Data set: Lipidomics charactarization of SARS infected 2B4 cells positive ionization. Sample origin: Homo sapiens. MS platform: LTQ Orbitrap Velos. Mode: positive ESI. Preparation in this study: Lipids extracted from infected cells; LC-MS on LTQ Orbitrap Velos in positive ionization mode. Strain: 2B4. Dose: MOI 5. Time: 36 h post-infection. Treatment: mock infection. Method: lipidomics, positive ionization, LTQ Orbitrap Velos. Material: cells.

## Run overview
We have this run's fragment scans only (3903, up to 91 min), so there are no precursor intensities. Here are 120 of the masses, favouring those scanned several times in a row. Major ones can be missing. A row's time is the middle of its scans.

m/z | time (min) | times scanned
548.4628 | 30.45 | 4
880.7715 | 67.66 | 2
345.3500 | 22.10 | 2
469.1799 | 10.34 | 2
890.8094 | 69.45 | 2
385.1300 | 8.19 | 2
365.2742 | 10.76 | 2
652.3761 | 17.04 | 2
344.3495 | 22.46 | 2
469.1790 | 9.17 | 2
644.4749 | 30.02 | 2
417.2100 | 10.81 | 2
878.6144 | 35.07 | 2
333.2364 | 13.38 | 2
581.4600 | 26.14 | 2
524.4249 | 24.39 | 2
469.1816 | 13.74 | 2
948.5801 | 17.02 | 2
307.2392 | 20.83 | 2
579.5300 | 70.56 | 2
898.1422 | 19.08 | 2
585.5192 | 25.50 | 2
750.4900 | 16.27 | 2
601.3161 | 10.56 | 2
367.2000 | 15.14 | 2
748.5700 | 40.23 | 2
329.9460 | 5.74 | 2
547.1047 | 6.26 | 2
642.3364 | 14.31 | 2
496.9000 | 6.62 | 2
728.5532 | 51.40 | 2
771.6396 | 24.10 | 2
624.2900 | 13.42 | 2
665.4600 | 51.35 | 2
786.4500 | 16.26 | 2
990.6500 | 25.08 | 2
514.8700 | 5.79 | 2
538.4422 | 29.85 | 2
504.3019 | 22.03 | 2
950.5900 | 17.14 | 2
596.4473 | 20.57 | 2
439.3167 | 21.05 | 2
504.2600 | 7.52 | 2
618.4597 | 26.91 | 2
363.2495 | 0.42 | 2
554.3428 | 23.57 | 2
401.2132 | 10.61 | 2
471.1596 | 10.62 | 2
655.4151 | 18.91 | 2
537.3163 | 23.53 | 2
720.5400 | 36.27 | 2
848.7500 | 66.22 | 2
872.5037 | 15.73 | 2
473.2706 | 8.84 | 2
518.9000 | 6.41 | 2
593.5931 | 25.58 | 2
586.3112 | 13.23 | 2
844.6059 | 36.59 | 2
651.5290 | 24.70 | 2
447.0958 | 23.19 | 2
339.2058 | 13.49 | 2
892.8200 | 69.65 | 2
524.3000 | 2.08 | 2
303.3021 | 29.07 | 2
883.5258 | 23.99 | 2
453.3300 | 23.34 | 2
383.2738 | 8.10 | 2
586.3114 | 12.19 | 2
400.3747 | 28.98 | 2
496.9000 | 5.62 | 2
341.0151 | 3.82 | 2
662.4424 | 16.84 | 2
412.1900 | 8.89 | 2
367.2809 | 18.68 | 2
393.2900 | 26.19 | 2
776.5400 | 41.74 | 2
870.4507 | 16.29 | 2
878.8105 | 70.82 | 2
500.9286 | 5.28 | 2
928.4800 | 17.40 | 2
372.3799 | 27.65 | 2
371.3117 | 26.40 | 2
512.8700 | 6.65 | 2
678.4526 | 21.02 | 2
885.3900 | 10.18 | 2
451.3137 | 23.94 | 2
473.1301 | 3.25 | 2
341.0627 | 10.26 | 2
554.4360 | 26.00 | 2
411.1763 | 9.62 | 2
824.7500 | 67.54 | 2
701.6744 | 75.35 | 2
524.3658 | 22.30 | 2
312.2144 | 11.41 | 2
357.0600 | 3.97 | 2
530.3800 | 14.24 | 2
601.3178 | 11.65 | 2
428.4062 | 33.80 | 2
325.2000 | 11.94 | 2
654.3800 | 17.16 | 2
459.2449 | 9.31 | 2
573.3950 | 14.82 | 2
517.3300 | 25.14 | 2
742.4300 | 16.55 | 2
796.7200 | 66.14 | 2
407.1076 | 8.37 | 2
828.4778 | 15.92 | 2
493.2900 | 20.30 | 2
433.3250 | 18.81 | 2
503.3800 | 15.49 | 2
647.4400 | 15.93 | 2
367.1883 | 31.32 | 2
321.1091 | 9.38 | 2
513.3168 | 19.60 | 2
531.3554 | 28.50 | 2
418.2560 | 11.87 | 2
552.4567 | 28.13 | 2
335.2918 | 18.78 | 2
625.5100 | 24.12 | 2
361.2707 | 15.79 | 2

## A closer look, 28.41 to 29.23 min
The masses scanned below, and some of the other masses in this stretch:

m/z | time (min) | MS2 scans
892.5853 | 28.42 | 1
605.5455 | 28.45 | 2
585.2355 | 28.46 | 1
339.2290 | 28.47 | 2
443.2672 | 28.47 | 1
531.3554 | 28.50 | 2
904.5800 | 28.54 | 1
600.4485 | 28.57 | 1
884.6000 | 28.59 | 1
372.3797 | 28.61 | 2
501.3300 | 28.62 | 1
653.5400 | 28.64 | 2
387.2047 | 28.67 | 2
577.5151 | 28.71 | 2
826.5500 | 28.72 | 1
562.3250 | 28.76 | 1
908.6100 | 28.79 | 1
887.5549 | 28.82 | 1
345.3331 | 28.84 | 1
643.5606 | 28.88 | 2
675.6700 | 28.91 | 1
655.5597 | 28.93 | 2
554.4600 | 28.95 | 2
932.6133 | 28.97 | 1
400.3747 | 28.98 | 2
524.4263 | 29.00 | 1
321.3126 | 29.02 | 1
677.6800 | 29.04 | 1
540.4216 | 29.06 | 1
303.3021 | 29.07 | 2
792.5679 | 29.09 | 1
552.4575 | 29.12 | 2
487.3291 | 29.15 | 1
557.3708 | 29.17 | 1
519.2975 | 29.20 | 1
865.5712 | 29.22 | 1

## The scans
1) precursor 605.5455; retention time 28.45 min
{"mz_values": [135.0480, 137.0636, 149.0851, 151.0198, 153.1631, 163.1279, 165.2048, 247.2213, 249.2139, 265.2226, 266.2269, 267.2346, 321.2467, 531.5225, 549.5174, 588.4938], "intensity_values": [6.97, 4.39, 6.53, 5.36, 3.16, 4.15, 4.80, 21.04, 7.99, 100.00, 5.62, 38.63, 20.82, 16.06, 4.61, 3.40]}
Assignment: Composition C39H73O4+; not identified further. This scan alone may not settle the call.

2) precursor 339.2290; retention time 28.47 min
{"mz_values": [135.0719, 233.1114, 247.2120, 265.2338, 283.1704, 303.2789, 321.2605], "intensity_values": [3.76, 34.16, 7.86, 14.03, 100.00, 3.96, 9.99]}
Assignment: Composition C23H31O2+; not identified further. This scan alone may not settle the call.

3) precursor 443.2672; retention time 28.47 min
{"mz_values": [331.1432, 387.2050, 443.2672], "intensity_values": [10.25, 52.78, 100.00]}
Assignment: Best ion formula, uncertain: C27H40O3P+. Confidence 0.55. Class: Benzene and substituted derivatives.
Peaks:
  443.2672 precursor
  387.2050 C23H32O3P+ (C4H8 lost)
  331.1432 C19H24O3P+

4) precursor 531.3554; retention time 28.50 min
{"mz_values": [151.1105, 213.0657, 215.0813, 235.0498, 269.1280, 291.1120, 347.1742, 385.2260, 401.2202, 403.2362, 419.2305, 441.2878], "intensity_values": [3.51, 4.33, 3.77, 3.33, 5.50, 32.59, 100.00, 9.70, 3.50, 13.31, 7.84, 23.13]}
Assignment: Ion C32H52O4P+, likely [M+H]+ of C32H51O4P; structure open. Confidence 0.74. Class: Benzene and substituted derivatives.
Structure candidates for C32H51O4P [M+H]+, most likely first:
  15% CC(C)(C)c1ccc(OP(OCCCCO)Oc2ccc(C(C)(C)C)cc2C(C)(C)C)c(C(C)(C)C)c1 (in silico)
  85% something else
Peaks:
  419.2305 C24H36O4P+
  403.2362 C24H36O3P+
  347.1742 C20H28O3P+
  291.1120 C16H20O3P+
  269.1280 C14H22O3P+
  213.0657 C10H14O3P+

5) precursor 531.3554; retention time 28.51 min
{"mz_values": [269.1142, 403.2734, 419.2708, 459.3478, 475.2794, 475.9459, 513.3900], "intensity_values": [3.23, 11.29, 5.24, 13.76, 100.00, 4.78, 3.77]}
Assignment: Best ion formula, uncertain: C32H52O4P+. This scan alone may not settle the call. Much of the strong signal is not assigned to this ion.

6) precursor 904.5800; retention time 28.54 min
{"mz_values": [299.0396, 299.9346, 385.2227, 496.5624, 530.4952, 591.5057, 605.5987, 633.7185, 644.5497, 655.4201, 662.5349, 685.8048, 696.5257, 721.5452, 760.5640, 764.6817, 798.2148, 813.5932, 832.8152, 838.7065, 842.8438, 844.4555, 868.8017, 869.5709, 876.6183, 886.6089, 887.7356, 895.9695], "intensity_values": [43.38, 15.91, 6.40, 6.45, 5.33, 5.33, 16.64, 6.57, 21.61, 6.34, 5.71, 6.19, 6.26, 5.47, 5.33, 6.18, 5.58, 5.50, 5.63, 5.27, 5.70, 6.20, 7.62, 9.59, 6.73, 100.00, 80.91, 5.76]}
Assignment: Composition C45H88NNaO13P+; not identified further. This ion alone may not settle the call. Much of the strong signal is not assigned to this ion.

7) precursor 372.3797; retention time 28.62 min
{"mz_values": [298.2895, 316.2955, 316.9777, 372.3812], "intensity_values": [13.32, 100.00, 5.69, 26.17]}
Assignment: Best ion formula, uncertain: C23H50NO2+. This scan alone may not settle the call. Much of the strong signal is not assigned to this ion.

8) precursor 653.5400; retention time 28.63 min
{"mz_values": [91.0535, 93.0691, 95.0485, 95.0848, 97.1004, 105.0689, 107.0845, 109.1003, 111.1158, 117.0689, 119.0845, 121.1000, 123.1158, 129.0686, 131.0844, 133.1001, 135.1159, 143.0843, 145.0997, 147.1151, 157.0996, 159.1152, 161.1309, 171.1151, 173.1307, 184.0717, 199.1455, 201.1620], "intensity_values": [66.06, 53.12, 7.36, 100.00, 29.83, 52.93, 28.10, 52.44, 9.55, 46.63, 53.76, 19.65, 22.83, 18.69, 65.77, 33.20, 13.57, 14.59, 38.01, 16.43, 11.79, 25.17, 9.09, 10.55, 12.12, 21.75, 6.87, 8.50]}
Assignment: Small ions: 173.1307 C13H17+, 171.1151 C13H15+, 161.1309 C12H17+, 159.1152 C12H15+, 157.0996 C12H13+, 147.1151 C11H15+, 145.0997 C11H13+, 143.0843 C11H11+, 135.1159 C10H15+, 133.1001 C10H13+, 131.0844 C10H11+, 129.0686 C10H9+, 123.1158 C9H15+, 121.1000 C9H13+, 119.0845 C9H11+, 117.0689 C9H9+, 111.1158 C8H15+, 109.1003 C8H13+, 107.0845 C8H11+, 105.0689 C8H9+, 97.1004 C7H13+, 95.0848 C7H11+, 95.0485 C6H7O+, 93.0691 C7H9+, 91.0535 C7H7+. Tentative formulas, best first: C38H73N2O6+ 0.40.

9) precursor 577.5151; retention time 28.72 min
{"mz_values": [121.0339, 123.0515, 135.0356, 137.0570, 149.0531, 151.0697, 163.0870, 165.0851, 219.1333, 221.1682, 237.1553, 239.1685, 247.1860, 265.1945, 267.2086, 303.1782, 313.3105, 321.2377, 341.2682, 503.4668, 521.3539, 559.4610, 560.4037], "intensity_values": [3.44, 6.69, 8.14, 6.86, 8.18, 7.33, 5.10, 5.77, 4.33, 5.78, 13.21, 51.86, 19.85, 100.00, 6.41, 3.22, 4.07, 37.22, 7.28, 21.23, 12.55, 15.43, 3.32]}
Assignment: Composition C37H69O4+; not identified further. This scan alone may not settle the call.

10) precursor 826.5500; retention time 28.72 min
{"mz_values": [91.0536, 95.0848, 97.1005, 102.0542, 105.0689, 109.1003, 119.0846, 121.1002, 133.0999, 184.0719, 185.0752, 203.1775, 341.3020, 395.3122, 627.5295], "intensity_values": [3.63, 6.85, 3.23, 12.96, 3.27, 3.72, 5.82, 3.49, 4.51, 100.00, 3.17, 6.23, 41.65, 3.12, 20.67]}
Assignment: Ion C45H81NO10P+, likely [M+H]+ of C45H80NO10P; structure open. Confidence 0.88. Class: Glycerophospholipids. This scan alone may not settle the call.
Structure candidates for C45H80NO10P [M+H]+, most likely first:
  20% CCCCCC=CCC=CCC=CCC=CCCCC(=O)OC(COC(=O)CCCCCCCCCCCCCCCCC)COP(=O)(O)OCCNCC(=O)O
  80% something else
Peaks:
  627.5295 C41H71O4+
  341.3020 C21H41O3+
  203.1775 C15H23+
  184.0719 C5H15NO4P+
  133.0999 C10H13+
  119.0846 C9H11+
  102.0542 C4H8NO2+
  95.0848 C7H11+

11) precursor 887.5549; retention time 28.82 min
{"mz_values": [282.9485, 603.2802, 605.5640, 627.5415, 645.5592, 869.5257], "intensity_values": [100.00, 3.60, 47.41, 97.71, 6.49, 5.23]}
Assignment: Best ion formula, uncertain: C47H84O13P+. This ion alone may not settle the call.

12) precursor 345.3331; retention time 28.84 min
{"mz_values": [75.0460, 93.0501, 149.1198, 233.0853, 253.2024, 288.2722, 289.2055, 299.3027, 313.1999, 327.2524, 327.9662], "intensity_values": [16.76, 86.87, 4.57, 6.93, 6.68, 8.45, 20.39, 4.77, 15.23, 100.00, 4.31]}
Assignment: Best ion formula, uncertain: C21H45O3+. Much of the strong signal is not assigned to this ion.

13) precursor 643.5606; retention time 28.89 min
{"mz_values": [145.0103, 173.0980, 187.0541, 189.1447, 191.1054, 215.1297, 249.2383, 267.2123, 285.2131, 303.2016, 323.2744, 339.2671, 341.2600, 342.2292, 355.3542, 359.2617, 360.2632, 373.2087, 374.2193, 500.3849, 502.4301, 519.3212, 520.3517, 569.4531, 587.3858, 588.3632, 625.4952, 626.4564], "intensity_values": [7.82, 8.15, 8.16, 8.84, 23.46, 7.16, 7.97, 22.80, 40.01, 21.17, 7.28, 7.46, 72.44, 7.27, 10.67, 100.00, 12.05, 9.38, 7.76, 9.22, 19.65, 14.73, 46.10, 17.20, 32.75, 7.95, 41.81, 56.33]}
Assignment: Best ion formula, uncertain: C42H75O4+. Much of the strong signal is not assigned to this ion.

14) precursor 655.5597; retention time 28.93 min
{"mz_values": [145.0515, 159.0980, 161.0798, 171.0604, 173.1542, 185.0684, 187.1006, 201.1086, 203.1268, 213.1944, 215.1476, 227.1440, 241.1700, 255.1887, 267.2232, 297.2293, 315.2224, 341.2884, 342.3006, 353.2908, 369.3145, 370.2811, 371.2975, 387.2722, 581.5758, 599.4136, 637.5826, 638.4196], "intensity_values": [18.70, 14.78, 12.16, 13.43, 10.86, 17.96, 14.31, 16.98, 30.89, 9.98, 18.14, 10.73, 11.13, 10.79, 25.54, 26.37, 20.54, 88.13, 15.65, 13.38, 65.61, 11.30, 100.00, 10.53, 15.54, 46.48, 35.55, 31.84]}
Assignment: Composition C43H75O4+; not identified further. This scan alone may not settle the call.

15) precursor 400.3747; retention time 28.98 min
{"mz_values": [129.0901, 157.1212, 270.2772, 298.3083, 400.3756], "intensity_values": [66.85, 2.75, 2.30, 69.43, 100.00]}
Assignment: Best ion formula, uncertain: C24H50NO3+. Confidence 0.71.
Peaks:
  400.3756 precursor
  298.3083 C19H40NO+
  129.0901 C7H13O2+

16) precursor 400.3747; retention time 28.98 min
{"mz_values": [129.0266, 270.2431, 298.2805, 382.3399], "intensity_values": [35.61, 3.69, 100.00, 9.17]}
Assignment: Best ion formula, uncertain: C24H50NO3+. Much of the strong signal is not assigned to this ion.

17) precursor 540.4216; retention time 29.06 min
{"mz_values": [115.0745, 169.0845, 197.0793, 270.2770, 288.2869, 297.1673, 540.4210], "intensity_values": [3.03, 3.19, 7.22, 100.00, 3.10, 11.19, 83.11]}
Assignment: Best ion formula, uncertain: C31H58NO6+. This scan alone may not settle the call. Confidence 0.81.
Peaks:
  540.4210 precursor
  297.1673 C16H25O5+
  270.2770 C17H36NO+
  197.0793 C10H13O4+

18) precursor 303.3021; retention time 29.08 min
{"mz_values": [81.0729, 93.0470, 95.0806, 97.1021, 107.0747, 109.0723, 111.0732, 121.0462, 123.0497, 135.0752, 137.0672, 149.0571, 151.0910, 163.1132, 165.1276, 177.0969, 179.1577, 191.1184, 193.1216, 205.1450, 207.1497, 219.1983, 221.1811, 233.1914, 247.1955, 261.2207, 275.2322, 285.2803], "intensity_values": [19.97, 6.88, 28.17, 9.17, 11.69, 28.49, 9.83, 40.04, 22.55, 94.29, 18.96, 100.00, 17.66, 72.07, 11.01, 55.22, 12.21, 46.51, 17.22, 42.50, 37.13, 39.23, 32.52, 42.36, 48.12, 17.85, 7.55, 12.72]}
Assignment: Composition C22H39+; not identified further. This scan alone may not settle the call. Much of the strong signal is not assigned to this ion.

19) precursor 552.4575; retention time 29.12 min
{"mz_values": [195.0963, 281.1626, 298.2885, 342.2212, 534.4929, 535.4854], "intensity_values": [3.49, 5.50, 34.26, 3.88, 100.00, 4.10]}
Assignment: Best ion formula, uncertain: C33H62NO5+. This scan alone may not settle the call.

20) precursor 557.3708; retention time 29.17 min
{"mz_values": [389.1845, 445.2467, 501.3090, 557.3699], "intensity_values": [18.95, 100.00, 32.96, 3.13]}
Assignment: Neutral losses: C4H8 to 501.3090. Tentative formulas, best first: C34H54O4P+ 0.38.

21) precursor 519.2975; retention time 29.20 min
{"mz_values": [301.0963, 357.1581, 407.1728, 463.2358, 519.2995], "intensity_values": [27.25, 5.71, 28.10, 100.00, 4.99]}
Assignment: Neutral losses: C4H8 to 463.2358. Tentative formulas, best first: C33H44O3P+ 0.32.

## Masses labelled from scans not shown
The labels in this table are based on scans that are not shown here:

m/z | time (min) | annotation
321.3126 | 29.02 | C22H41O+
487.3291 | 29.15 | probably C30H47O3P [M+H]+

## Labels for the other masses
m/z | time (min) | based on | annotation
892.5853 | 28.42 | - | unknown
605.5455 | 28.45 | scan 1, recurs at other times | probably C39H73O4+ (perhaps background, or a peak's tail)
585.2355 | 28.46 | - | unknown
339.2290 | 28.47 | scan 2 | probably C23H31O2+
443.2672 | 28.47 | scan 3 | tentatively C27H40O3P+
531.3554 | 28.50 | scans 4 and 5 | probably C32H51O4P [M+H]+
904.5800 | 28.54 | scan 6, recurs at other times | probably C45H88NNaO13P+ (the spectrum may be mixed) (perhaps background, or a peak's tail)
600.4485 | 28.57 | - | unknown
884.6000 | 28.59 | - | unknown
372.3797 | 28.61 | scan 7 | tentatively C23H50NO2+ (the spectrum may be mixed)
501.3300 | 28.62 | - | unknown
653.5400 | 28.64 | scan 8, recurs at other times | unknown (perhaps background, or a peak's tail)
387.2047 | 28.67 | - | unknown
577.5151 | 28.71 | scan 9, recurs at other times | probably C37H69O4+ (perhaps background, or a peak's tail)
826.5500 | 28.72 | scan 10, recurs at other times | probably C45H80NO10P [M+H]+ (perhaps background, or a peak's tail)
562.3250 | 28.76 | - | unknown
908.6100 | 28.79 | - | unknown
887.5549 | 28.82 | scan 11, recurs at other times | tentatively C47H84O13P+ (perhaps background, or a peak's tail)
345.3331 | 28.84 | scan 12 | tentatively C21H45O3+ (the spectrum may be mixed)
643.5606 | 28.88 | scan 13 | tentatively C42H75O4+ (the spectrum may be mixed)
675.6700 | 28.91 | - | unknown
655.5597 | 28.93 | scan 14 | probably C43H75O4+
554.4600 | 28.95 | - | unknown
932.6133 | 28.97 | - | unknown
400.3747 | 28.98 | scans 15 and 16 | tentatively C24H50NO3+
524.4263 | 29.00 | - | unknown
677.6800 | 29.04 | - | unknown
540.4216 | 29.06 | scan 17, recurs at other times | tentatively C31H58NO6+ (perhaps background, or a peak's tail)
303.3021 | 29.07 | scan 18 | probably C22H39+ (the spectrum may be mixed)
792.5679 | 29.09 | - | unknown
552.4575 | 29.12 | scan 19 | tentatively C33H62NO5+
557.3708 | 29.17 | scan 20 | unknown
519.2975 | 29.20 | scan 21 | unknown
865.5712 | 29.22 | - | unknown